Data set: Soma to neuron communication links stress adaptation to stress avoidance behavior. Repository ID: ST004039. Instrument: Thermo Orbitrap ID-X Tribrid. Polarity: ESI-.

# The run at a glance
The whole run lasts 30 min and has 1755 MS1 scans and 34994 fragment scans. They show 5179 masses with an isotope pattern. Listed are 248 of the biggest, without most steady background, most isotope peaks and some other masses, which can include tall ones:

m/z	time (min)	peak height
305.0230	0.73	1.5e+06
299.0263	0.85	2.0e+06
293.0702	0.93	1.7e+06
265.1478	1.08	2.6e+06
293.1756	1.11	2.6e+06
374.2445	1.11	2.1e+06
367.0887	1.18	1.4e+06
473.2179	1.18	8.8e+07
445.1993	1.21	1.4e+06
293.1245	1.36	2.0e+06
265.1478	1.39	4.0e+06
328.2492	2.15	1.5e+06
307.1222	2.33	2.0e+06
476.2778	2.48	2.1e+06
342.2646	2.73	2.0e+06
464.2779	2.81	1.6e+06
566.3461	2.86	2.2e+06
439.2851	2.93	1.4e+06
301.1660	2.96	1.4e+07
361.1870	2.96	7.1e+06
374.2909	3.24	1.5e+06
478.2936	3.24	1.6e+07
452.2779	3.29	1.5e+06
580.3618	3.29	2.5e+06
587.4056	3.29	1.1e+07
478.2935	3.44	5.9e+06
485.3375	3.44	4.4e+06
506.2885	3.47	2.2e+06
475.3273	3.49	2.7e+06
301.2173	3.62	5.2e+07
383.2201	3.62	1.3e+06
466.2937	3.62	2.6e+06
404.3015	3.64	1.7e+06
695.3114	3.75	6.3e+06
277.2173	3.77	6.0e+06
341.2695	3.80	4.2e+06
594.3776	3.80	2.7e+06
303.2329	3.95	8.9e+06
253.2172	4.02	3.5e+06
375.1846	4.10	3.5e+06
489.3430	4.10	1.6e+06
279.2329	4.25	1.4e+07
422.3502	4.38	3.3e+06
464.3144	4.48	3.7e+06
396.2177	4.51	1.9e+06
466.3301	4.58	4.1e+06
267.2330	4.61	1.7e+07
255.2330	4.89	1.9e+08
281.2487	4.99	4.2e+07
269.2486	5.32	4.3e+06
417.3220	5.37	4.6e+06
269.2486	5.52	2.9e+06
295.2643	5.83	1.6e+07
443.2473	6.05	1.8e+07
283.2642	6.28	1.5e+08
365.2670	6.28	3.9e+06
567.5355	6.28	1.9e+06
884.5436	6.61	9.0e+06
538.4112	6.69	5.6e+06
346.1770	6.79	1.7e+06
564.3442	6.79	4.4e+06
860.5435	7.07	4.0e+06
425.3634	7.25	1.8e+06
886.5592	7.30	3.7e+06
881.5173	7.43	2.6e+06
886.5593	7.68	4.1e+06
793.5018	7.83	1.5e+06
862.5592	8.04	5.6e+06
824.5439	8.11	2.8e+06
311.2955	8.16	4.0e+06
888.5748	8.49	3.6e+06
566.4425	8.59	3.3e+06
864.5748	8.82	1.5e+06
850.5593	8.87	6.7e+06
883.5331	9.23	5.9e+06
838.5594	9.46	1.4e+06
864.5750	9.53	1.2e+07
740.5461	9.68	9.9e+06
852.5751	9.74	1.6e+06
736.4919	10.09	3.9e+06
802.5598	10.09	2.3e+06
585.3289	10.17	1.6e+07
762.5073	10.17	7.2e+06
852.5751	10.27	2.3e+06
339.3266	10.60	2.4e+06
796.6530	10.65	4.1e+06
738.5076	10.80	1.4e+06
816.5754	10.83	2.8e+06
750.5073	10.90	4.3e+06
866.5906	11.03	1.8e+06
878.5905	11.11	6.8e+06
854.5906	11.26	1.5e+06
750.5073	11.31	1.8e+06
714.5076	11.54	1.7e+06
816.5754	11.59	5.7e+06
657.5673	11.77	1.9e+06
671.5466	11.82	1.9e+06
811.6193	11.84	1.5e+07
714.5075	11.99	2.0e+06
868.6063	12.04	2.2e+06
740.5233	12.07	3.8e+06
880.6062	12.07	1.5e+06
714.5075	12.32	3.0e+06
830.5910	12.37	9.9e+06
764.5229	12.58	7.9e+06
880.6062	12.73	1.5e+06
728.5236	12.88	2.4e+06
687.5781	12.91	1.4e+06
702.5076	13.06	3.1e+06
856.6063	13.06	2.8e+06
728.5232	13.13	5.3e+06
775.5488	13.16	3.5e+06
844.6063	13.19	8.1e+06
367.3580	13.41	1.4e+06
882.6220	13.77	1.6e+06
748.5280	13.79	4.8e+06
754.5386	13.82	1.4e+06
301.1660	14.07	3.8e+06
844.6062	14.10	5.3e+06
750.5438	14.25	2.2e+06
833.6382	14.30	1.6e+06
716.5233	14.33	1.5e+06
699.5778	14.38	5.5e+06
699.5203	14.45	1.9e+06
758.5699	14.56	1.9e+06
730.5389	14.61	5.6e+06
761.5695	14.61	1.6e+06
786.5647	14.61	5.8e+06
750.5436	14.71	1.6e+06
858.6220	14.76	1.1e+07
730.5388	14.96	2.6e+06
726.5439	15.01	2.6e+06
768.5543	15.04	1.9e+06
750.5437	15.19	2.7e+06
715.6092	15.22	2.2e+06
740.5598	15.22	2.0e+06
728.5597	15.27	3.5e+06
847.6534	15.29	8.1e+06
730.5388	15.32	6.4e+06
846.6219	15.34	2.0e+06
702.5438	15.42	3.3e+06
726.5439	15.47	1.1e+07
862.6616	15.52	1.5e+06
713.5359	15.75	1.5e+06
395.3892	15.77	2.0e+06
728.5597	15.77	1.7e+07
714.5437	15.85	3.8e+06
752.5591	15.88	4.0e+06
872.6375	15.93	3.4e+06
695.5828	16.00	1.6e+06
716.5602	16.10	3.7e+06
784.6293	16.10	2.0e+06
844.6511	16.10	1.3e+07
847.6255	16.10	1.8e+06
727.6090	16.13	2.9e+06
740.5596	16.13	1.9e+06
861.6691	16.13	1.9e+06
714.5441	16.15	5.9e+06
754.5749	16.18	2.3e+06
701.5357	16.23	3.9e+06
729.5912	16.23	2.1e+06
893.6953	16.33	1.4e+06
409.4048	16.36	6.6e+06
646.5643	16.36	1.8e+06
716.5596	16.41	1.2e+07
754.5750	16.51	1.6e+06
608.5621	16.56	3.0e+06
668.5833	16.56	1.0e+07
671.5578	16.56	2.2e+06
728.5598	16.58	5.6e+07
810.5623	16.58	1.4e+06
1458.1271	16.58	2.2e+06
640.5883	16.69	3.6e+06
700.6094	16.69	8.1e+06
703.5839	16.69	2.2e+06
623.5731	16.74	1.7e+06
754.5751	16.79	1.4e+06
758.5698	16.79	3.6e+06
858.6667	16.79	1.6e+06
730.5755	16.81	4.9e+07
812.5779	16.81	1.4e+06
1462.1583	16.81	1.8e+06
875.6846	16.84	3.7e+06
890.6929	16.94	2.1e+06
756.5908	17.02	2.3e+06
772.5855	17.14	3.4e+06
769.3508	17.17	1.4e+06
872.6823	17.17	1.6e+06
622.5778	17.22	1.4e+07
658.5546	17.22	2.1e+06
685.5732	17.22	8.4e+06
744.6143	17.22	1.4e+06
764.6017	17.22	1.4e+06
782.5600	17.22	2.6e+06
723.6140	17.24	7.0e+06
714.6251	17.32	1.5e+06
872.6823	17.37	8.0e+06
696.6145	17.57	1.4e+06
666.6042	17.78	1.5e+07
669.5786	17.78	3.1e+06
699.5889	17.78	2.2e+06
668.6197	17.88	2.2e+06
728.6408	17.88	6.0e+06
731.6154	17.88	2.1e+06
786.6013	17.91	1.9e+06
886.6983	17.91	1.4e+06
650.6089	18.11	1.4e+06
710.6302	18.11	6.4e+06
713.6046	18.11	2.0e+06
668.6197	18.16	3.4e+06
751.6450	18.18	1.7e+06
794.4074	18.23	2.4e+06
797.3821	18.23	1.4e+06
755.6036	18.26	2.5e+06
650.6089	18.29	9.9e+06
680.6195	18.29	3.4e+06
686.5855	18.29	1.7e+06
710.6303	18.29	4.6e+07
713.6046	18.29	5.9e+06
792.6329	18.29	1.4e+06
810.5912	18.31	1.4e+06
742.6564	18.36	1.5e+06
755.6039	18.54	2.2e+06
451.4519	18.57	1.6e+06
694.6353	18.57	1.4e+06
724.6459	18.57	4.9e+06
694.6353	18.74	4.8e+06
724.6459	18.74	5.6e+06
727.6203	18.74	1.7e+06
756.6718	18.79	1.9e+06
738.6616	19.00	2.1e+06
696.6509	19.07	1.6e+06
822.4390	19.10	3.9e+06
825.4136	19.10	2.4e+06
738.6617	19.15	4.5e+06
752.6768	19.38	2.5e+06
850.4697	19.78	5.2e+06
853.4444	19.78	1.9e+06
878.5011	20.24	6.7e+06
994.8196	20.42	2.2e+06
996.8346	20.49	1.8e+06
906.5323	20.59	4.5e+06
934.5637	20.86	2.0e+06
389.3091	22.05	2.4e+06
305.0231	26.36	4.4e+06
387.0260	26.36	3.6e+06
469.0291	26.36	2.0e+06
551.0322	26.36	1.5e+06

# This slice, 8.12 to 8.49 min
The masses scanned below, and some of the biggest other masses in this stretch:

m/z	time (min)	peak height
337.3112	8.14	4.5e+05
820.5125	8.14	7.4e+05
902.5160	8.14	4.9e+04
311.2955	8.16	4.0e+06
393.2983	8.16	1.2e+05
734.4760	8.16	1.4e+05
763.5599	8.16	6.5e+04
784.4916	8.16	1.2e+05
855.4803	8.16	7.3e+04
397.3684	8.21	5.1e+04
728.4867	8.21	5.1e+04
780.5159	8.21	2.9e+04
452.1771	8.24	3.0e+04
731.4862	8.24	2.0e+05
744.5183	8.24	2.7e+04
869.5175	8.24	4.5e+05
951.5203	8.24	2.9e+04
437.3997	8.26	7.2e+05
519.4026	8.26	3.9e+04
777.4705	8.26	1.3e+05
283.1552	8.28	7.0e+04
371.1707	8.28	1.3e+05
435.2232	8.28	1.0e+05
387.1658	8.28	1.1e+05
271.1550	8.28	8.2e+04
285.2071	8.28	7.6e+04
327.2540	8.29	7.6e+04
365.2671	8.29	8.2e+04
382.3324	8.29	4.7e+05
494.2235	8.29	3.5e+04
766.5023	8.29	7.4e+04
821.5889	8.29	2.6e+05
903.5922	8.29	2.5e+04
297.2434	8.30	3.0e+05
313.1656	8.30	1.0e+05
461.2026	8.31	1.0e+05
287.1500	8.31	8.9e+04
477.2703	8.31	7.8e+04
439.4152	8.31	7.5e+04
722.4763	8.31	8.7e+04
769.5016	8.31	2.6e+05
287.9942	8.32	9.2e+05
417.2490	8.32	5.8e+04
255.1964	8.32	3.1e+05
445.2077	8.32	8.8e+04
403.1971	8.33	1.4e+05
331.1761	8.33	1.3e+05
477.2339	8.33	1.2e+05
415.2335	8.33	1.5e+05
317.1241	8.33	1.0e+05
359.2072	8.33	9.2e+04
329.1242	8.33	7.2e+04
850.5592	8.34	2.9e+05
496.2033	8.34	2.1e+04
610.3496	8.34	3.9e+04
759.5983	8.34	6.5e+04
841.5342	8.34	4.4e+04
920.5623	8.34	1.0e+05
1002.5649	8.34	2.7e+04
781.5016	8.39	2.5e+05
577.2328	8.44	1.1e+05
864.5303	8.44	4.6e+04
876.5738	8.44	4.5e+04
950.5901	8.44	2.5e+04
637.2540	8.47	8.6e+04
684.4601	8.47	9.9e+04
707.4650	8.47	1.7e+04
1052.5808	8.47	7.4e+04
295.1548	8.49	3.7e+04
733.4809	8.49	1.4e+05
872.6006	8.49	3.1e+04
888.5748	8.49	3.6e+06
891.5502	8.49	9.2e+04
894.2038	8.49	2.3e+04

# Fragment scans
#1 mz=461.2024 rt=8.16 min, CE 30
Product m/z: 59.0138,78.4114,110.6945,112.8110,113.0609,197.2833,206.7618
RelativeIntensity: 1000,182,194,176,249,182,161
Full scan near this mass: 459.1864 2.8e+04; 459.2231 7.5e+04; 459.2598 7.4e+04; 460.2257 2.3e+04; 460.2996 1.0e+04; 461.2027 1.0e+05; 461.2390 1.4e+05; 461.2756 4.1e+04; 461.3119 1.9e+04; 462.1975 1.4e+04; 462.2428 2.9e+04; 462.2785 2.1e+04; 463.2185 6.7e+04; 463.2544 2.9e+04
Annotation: Ion formula C21H33O11-; adduct and structure open. This scan alone may not settle the call. The spectrum may be mixed.
Annotated peaks: 59.0138: C2H3O2- | 113.0609: C6H9O2-

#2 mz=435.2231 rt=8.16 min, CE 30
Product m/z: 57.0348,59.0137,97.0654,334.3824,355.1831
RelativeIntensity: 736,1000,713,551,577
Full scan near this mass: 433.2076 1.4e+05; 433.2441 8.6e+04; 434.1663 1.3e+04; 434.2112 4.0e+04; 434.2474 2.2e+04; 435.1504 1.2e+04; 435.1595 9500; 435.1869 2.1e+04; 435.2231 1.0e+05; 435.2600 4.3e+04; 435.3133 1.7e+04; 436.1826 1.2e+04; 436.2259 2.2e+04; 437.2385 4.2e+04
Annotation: Ion formula C20H35O10-; adduct and structure open.
Annotated peaks: 57.0348: C3H5O- | 59.0137: C2H3O2- | 97.0654: C6H9O-

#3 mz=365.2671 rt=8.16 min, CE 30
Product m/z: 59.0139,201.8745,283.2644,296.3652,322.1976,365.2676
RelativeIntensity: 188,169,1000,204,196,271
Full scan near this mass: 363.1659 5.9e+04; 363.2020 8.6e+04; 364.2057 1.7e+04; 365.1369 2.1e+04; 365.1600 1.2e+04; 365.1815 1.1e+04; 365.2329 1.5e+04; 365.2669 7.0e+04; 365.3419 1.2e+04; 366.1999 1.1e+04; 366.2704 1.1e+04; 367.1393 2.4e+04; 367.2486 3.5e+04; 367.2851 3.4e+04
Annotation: Ranked ion formulas (unconfirmed): C20H36F3O2-, score 0.09. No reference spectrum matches. The spectrum may be mixed.

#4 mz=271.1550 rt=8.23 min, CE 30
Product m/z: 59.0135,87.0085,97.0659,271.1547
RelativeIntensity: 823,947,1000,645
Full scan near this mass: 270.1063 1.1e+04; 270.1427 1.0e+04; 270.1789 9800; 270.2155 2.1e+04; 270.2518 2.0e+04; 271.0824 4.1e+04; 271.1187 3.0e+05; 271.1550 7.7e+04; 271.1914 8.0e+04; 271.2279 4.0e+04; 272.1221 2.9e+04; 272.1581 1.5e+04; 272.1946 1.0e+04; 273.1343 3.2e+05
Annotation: Ion formula C14H23O5-; adduct and structure open.
Annotated peaks: 59.0135: C2H3O2- | 87.0085: C3H3O3- loss of C11H20O2 | 97.0659: C6H9O- loss of C8H14O4 | 271.1547: C14H23O5- (precursor)

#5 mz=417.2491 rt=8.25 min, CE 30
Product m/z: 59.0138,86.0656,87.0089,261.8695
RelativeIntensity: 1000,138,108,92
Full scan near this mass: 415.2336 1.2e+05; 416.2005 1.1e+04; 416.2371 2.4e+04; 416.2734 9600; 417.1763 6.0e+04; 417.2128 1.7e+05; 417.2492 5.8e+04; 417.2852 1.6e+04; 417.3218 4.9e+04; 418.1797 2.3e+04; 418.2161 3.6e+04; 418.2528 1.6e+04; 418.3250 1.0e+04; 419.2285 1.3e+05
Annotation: Ion formula probably C21H37O8-. The spectrum may be mixed.
Annotated peaks: 59.0138: C2H3O2- | 87.0089: C3H3O3-

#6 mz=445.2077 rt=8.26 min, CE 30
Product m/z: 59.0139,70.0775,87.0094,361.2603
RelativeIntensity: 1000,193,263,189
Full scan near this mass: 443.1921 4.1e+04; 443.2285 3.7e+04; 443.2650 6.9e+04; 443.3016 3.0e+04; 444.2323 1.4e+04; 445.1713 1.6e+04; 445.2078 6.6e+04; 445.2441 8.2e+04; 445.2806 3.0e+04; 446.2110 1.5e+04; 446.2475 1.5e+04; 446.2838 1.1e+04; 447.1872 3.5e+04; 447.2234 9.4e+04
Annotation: Ion formula probably C21H33O10-. This scan alone may not settle the call. The spectrum may be mixed.
Annotated peaks: 59.0139: C2H3O2- | 87.0094: C3H3O3-

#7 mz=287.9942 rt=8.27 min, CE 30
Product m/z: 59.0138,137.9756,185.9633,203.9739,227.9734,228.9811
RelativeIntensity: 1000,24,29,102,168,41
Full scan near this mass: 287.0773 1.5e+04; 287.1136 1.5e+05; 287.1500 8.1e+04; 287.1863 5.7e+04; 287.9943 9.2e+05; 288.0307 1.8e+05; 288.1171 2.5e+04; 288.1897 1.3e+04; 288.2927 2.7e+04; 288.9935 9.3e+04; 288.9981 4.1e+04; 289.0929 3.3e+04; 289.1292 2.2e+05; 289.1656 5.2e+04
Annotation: Losses from the precursor: C2H4O2 to 227.9734. Ranked ion formulas (unconfirmed): C8H8N3O5P2-, score 0.61; C6H11NO8PS-, score 0.17. Top candidate: [M-H]- of C8H9N3O5P2. Assuming C8H8N3O5P2-: fragment formulas: 227.9734 C6H4N3O3P2-, 203.9739 C4H4N3O3P2-, 59.0138 C2H3O2-. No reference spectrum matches.

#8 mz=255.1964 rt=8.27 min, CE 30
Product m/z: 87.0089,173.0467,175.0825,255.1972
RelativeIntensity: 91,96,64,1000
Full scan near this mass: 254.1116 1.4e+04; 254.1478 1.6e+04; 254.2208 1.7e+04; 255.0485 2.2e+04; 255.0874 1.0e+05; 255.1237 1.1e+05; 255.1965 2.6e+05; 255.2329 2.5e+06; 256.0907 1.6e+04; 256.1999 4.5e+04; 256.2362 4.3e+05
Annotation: Ion formula probably C15H27O3-. The spectrum may be mixed.

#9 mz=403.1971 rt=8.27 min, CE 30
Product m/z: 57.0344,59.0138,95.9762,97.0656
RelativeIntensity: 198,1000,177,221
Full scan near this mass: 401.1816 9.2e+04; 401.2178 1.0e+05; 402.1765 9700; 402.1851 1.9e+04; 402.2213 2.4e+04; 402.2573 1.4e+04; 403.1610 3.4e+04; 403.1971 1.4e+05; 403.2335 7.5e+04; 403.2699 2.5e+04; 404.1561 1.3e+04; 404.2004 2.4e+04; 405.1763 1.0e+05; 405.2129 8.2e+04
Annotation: Ion formula C19H31O9-; adduct and structure open.
Annotated peaks: 57.0344: C3H5O- | 59.0138: C2H3O2- | 97.0656: C6H9O-

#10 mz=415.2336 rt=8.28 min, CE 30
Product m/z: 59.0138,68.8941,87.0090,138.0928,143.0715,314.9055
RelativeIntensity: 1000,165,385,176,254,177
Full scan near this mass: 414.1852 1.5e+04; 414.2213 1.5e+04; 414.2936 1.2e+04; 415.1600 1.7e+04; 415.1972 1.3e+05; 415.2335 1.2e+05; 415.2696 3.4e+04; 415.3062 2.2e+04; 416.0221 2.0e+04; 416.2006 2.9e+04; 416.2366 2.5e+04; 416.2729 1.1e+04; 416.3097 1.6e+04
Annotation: Ion formula C21H35O8-; adduct and structure open.
Annotated peaks: 59.0138: C2H3O2- | 87.0090: C3H3O3- | 143.0715: C7H11O3-

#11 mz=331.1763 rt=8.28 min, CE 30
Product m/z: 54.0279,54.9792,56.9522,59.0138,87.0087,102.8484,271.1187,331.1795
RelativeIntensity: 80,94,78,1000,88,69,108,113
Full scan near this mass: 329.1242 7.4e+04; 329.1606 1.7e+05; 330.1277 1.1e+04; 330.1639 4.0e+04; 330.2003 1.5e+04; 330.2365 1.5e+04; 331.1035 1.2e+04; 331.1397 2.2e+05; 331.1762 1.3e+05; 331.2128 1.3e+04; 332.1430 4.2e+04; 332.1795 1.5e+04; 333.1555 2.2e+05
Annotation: Ion formula C16H27O7-; adduct and structure open.
Annotated peaks: 59.0138: C2H3O2- | 87.0087: C3H3O3- | 271.1187: C13H19O6- loss of C3H8O | 331.1795: C16H27O7- (precursor)

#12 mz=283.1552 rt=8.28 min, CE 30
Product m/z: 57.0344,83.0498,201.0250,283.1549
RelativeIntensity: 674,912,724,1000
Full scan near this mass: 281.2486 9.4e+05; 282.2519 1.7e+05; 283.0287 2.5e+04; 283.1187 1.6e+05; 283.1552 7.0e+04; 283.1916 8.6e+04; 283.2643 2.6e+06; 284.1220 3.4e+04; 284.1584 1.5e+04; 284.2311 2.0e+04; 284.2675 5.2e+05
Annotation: Ion formula probably C15H23O5-. This scan alone may not settle the call. The spectrum may be mixed.
Annotated peaks: 57.0344: C3H5O- | 83.0498: C5H7O- | 283.1549: C15H23O5- (precursor)

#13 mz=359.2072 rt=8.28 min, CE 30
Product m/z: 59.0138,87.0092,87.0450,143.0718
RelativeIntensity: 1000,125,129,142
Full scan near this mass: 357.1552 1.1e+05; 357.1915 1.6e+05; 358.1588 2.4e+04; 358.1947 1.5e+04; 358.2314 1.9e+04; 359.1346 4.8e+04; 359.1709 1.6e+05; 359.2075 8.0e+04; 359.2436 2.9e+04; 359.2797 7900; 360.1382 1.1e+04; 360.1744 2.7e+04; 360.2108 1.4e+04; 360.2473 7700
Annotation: Ion formula C18H31O7-; adduct and structure open.
Annotated peaks: 59.0138: C2H3O2- | 87.0092: C3H3O3- | 87.0450: C4H7O2- | 143.0718: C7H11O3-

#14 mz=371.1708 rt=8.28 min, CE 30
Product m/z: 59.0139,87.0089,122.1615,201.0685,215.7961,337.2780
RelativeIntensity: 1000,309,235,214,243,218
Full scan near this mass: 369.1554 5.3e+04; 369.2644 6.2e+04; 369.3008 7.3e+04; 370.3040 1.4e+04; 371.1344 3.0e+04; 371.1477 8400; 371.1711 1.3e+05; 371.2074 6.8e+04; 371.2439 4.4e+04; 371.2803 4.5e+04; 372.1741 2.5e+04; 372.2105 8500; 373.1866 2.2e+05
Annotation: Ion formula probably C18H27O8-. This scan alone may not settle the call. The spectrum may be mixed.
Annotated peaks: 59.0139: C2H3O2- | 87.0089: C3H3O3-

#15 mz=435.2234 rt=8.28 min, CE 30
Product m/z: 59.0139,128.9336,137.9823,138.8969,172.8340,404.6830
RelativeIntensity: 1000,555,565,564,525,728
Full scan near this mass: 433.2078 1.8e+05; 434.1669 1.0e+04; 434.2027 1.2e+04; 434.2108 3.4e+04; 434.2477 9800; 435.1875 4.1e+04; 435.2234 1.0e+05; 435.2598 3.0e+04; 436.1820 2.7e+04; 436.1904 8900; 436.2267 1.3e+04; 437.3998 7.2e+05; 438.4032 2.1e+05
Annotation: Ion formula probably C20H35O10-. This scan alone may not settle the call. Some main peaks are unassigned, so the spectrum may be mixed.

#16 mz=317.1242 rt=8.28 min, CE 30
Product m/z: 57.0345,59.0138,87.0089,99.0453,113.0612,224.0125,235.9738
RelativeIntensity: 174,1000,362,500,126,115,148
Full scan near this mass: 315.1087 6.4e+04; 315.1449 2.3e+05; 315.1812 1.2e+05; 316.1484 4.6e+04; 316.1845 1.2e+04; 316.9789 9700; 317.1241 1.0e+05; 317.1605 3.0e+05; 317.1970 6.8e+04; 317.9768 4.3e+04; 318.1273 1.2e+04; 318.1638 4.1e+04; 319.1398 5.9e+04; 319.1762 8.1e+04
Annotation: Ion formula C14H21O8-; adduct and structure open. This scan alone may not settle the call. The spectrum may be mixed.
Annotated peaks: 57.0345: C3H5O- | 59.0138: C2H3O2- | 87.0089: C3H3O3- | 99.0453: C5H7O2- | 113.0612: C6H9O2-

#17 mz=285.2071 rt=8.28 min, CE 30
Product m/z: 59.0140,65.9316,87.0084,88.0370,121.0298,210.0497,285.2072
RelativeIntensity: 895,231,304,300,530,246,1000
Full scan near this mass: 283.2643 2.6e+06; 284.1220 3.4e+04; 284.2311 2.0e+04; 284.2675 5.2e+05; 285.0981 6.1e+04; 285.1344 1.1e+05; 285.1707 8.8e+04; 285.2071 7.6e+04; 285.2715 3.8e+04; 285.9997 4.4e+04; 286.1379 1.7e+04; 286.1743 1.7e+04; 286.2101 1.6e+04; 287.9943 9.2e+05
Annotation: Ion formula C16H29O4-; adduct and structure open.
Annotated peaks: 59.0140: C2H3O2- | 87.0084: C3H3O3- loss of C13H26O | 121.0298: C7H5O2- | 285.2072: C16H29O4- (precursor)

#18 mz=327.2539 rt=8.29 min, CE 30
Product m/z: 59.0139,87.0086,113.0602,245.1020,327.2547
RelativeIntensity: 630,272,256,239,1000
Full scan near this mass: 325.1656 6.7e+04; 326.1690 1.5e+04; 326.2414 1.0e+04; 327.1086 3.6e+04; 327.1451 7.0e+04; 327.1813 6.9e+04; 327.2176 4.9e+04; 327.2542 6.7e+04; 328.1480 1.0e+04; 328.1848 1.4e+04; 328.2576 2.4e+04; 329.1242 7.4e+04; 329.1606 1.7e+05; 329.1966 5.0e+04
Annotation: Ion formula C19H35O4-; adduct and structure open.
Annotated peaks: 59.0139: C2H3O2- | 87.0086: C3H3O3- | 113.0602: C6H9O2- | 327.2547: C19H35O4- (precursor)

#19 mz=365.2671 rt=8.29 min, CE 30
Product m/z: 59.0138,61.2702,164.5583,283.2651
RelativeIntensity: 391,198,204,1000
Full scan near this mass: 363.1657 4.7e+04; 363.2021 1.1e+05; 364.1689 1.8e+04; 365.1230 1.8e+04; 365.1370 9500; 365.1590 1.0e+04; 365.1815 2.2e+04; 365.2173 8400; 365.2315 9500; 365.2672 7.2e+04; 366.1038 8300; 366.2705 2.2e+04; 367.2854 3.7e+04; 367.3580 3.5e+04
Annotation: Ion formula probably C20H38NaO4-. This ion alone may not settle the call. The spectrum may be mixed.
Annotated peaks: 59.0138: C2H3O2- | 283.2651: C18H35O2- loss of C2H3NaO2

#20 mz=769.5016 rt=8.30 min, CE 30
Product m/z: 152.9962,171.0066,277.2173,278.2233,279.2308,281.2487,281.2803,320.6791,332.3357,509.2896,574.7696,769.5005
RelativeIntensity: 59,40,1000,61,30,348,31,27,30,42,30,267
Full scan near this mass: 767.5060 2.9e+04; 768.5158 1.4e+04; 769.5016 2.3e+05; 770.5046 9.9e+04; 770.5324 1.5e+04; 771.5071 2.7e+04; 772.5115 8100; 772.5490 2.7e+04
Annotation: The fragments point to phosphatidylglycerol (or its isomer BMP): PG 18:1_18:3, C42H75O10P, [M-H]-.
Annotated peaks: 152.9962: C3H6O5P- | 171.0066: C3H8O6P- | 277.2173: C18H29O2- | 281.2487: C18H33O2- | 509.2896: C24H46O9P- | 769.5005: C42H74O10P- (precursor)

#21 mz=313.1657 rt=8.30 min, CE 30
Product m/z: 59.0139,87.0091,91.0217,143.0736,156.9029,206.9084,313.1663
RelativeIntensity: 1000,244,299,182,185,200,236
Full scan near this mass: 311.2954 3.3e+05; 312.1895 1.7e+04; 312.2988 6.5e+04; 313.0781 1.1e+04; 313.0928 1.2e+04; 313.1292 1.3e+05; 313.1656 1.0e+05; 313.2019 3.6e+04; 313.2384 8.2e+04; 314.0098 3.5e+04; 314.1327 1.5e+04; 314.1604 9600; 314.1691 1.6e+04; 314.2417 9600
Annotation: Ion formula C16H25O6-; adduct and structure open. This scan alone may not settle the call. The spectrum may be mixed.
Annotated peaks: 59.0139: C2H3O2- | 87.0091: C3H3O3- | 313.1663: C16H25O6- (precursor)

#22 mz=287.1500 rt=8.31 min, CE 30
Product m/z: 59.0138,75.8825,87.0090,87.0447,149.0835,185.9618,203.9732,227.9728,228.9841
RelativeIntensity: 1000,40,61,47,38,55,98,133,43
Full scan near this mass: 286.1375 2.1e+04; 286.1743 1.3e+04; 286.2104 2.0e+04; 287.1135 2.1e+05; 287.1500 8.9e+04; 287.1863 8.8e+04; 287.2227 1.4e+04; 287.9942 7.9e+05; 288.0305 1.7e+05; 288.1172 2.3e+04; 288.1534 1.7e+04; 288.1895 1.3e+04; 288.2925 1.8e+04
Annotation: Ion formula probably C14H23O6-. The spectrum may be mixed.
Annotated peaks: 59.0138: C2H3O2- | 87.0090: C3H3O3- | 87.0447: C4H7O2-

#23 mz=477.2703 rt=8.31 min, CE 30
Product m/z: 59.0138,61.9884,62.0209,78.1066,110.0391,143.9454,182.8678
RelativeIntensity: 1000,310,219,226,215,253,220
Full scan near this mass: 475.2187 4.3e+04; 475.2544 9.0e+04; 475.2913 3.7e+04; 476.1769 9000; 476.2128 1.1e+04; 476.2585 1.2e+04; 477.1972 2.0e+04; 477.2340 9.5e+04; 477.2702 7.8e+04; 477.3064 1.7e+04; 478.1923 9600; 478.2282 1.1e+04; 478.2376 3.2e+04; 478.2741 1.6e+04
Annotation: Ion formula probably C23H41O10-. This scan alone may not settle the call. Some main peaks are unassigned, so the spectrum may be mixed. The spectrum may be mixed.

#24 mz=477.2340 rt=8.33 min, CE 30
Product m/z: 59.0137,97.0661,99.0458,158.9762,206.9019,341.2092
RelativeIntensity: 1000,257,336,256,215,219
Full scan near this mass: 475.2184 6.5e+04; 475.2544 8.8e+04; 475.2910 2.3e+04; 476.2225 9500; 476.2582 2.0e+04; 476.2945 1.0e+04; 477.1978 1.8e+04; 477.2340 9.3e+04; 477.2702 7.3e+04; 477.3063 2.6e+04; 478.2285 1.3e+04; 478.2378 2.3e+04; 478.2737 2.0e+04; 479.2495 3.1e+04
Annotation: Ion formula probably C22H37O11-. The spectrum may be mixed.
Annotated peaks: 59.0137: C2H3O2- | 97.0661: C6H9O- | 99.0458: C5H7O2-

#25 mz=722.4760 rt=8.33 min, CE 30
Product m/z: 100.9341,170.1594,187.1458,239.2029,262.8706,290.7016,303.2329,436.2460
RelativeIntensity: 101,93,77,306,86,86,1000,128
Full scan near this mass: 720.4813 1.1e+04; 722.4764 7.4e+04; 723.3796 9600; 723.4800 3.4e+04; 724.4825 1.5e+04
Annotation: Ion C40H69NO8P-, likely [M-H]- of C40H70NO8P; structure open. Likely class: Glycerophospholipids. This scan alone may not settle the call.
Annotated peaks: 303.2329: C20H31O2- | 436.2460: C20H39NO7P-

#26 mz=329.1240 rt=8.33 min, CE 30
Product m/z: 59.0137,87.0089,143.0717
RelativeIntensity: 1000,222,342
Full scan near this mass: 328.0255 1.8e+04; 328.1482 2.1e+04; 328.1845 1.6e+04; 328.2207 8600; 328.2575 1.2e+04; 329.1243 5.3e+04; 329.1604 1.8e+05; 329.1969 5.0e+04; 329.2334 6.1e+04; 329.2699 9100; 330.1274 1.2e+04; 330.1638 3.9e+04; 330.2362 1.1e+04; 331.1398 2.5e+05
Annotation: Ion formula probably C15H21O8-. This scan alone may not settle the call. The spectrum may be mixed.
Annotated peaks: 59.0137: C2H3O2- | 87.0089: C3H3O3- | 143.0717: C7H11O3- loss of C8H10O5

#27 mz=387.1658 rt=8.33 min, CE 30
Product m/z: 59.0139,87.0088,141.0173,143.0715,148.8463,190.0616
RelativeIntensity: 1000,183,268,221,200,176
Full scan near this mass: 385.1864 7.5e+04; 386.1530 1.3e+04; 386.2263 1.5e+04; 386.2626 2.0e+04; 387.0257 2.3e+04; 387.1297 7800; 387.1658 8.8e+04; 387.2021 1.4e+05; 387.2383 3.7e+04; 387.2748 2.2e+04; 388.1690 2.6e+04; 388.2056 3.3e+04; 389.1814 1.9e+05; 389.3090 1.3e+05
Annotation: Ion formula probably C18H27O9-. The spectrum may be mixed.
Annotated peaks: 59.0139: C2H3O2- | 87.0088: C3H3O3- | 143.0715: C7H11O3-

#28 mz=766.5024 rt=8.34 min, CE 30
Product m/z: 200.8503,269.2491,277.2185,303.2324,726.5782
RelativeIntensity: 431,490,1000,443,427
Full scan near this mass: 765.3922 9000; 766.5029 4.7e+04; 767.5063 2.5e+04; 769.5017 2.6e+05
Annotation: Probably PS O-36:5, C42H74NO9P, as [M-H]-. This scan alone may not settle the call.
Annotated peaks: 269.2491: C17H33O2- | 303.2324: C20H31O2-

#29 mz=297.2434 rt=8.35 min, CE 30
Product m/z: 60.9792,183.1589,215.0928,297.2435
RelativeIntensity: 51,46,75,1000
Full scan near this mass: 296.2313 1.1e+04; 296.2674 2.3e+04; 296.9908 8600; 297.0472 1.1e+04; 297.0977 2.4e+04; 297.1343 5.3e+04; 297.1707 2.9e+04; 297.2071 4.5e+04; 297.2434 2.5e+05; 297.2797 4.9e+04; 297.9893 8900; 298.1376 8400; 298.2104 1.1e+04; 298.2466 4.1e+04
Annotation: Ion formula probably C18H33O3-.

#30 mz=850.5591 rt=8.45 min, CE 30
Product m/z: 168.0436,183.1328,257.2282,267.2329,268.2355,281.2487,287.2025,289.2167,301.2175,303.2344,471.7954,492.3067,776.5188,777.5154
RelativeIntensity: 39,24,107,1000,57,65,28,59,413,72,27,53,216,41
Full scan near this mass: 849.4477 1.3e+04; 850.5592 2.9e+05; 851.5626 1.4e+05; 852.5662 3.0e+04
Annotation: Ion C47H81NO10P-, likely [M+CH3COO]- of C45H78NO8P; structure open. Likely class: Glycerophospholipids.
Annotated peaks: 257.2282: C19H29- | 267.2329: C17H31O2- | 281.2487: C18H33O2- | 289.2167: C19H29O2- | 301.2175: C20H29O2-

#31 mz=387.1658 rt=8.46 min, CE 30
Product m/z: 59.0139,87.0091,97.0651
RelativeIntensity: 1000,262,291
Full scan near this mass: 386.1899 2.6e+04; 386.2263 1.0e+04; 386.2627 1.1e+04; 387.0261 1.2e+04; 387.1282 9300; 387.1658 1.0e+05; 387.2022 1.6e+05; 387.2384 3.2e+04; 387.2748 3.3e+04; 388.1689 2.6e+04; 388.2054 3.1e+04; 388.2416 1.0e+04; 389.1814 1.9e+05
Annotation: Ion formula C18H27O9-; adduct and structure open.
Annotated peaks: 59.0139: C2H3O2- | 87.0091: C3H3O3- | 97.0651: C6H9O-

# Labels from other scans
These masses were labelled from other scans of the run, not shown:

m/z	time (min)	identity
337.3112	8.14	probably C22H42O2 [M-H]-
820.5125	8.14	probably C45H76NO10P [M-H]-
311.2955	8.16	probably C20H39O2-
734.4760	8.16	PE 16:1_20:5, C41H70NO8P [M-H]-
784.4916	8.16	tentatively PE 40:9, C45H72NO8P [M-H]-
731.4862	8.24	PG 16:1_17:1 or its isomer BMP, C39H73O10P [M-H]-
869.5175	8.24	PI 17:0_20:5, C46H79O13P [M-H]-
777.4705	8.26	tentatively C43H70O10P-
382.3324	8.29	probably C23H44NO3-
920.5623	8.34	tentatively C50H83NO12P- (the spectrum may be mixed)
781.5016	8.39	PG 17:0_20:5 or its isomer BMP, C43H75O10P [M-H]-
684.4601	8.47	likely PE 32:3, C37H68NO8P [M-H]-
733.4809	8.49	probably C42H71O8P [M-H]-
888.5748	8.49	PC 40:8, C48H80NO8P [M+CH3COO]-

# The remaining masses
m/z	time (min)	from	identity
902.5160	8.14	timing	probably [M-H+CH3COONa]- of the molecule that gives 820.5125 (C45H76NO10P)
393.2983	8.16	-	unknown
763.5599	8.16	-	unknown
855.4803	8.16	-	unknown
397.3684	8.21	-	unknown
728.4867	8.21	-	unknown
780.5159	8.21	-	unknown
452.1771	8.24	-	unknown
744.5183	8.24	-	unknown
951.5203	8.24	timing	probably [M-H+CH3COONa]- of the molecule that gives 869.5175 (PI 17:0_20:5)
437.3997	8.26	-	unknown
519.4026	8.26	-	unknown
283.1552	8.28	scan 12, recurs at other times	tentatively C15H23O5- (the spectrum may be mixed) (perhaps background, or a peak's tail)
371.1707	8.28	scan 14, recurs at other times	tentatively C18H27O8- (the spectrum may be mixed) (perhaps background, or a peak's tail)
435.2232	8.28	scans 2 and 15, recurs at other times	C20H35O10- (perhaps background, or a peak's tail)
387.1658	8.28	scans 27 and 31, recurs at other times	tentatively C18H27O9- (the spectrum may be mixed) (perhaps background, or a peak's tail)
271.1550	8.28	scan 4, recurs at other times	C14H23O5- (perhaps background, or a peak's tail)
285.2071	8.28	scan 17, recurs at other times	C16H29O4- (perhaps background, or a peak's tail)
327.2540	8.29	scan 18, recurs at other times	C19H35O4- (perhaps background, or a peak's tail)
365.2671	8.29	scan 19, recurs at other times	tentatively C20H38NaO4- (the spectrum may be mixed) (perhaps background, or a peak's tail)
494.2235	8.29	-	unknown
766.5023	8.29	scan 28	likely PS O-36:5, C42H74NO9P [M-H]-
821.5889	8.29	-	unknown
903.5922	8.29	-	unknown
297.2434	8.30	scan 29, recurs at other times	tentatively C18H33O3- (perhaps background, or a peak's tail)
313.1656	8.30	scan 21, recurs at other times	probably C16H25O6- (the spectrum may be mixed) (perhaps background, or a peak's tail)
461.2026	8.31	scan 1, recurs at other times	probably C21H33O11- (the spectrum may be mixed) (perhaps background, or a peak's tail)
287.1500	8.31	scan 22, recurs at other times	tentatively C14H23O6- (the spectrum may be mixed) (perhaps background, or a peak's tail)
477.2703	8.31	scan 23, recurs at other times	tentatively C23H41O10- (the spectrum may be mixed) (perhaps background, or a peak's tail)
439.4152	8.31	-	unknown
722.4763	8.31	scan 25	probably C40H70NO8P [M-H]-
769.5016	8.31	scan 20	PG 18:1_18:3 or its isomer BMP, C42H75O10P [M-H]-
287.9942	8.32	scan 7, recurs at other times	unknown (perhaps background, or a peak's tail)
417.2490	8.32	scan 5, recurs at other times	tentatively C21H37O8- (the spectrum may be mixed) (perhaps background, or a peak's tail)
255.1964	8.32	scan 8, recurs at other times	tentatively C15H27O3- (the spectrum may be mixed) (perhaps background, or a peak's tail)
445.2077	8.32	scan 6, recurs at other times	tentatively C21H33O10- (the spectrum may be mixed) (perhaps background, or a peak's tail)
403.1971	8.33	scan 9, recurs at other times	C19H31O9- (perhaps background, or a peak's tail)
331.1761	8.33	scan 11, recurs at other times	C16H27O7- (perhaps background, or a peak's tail)
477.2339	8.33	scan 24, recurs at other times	tentatively C22H37O11- (the spectrum may be mixed) (perhaps background, or a peak's tail)
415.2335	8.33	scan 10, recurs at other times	C21H35O8- (perhaps background, or a peak's tail)
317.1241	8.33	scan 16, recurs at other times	probably C14H21O8- (the spectrum may be mixed) (perhaps background, or a peak's tail)
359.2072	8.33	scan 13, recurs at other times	C18H31O7- (perhaps background, or a peak's tail)
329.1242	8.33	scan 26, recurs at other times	tentatively C15H21O8- (the spectrum may be mixed) (perhaps background, or a peak's tail)
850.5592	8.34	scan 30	probably C45H78NO8P [M+CH3COO]-
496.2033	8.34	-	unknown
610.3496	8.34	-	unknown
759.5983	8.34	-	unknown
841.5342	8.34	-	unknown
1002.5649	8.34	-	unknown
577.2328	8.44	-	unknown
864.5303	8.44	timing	probably [M+Cl]- of the molecule that gives 888.5748 (PC 40:8)
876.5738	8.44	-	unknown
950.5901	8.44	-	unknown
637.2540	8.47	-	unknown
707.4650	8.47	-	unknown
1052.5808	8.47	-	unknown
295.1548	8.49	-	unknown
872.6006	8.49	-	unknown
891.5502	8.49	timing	probably [M+NO3]- of the molecule that gives 888.5748 (PC 40:8)
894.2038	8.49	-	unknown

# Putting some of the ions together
- At 8.14 min, 2 masses probably come from one molecule, C45H76NO10P: 820.5125 [M-H]- and 902.5160 [M-H+CH3COONa]-.
- At 8.24 min, 2 masses probably come from one molecule, PI 17:0_20:5 (C46H79O13P): 869.5175 [M-H]- and 951.5203 [M-H+CH3COONa]-.
- At 8.49 min, 3 masses probably come from one molecule, PC 40:8 (C48H80NO8P): 888.5748 [M+CH3COO]-, 864.5303 [M+Cl]- and 891.5502 [M+NO3]-.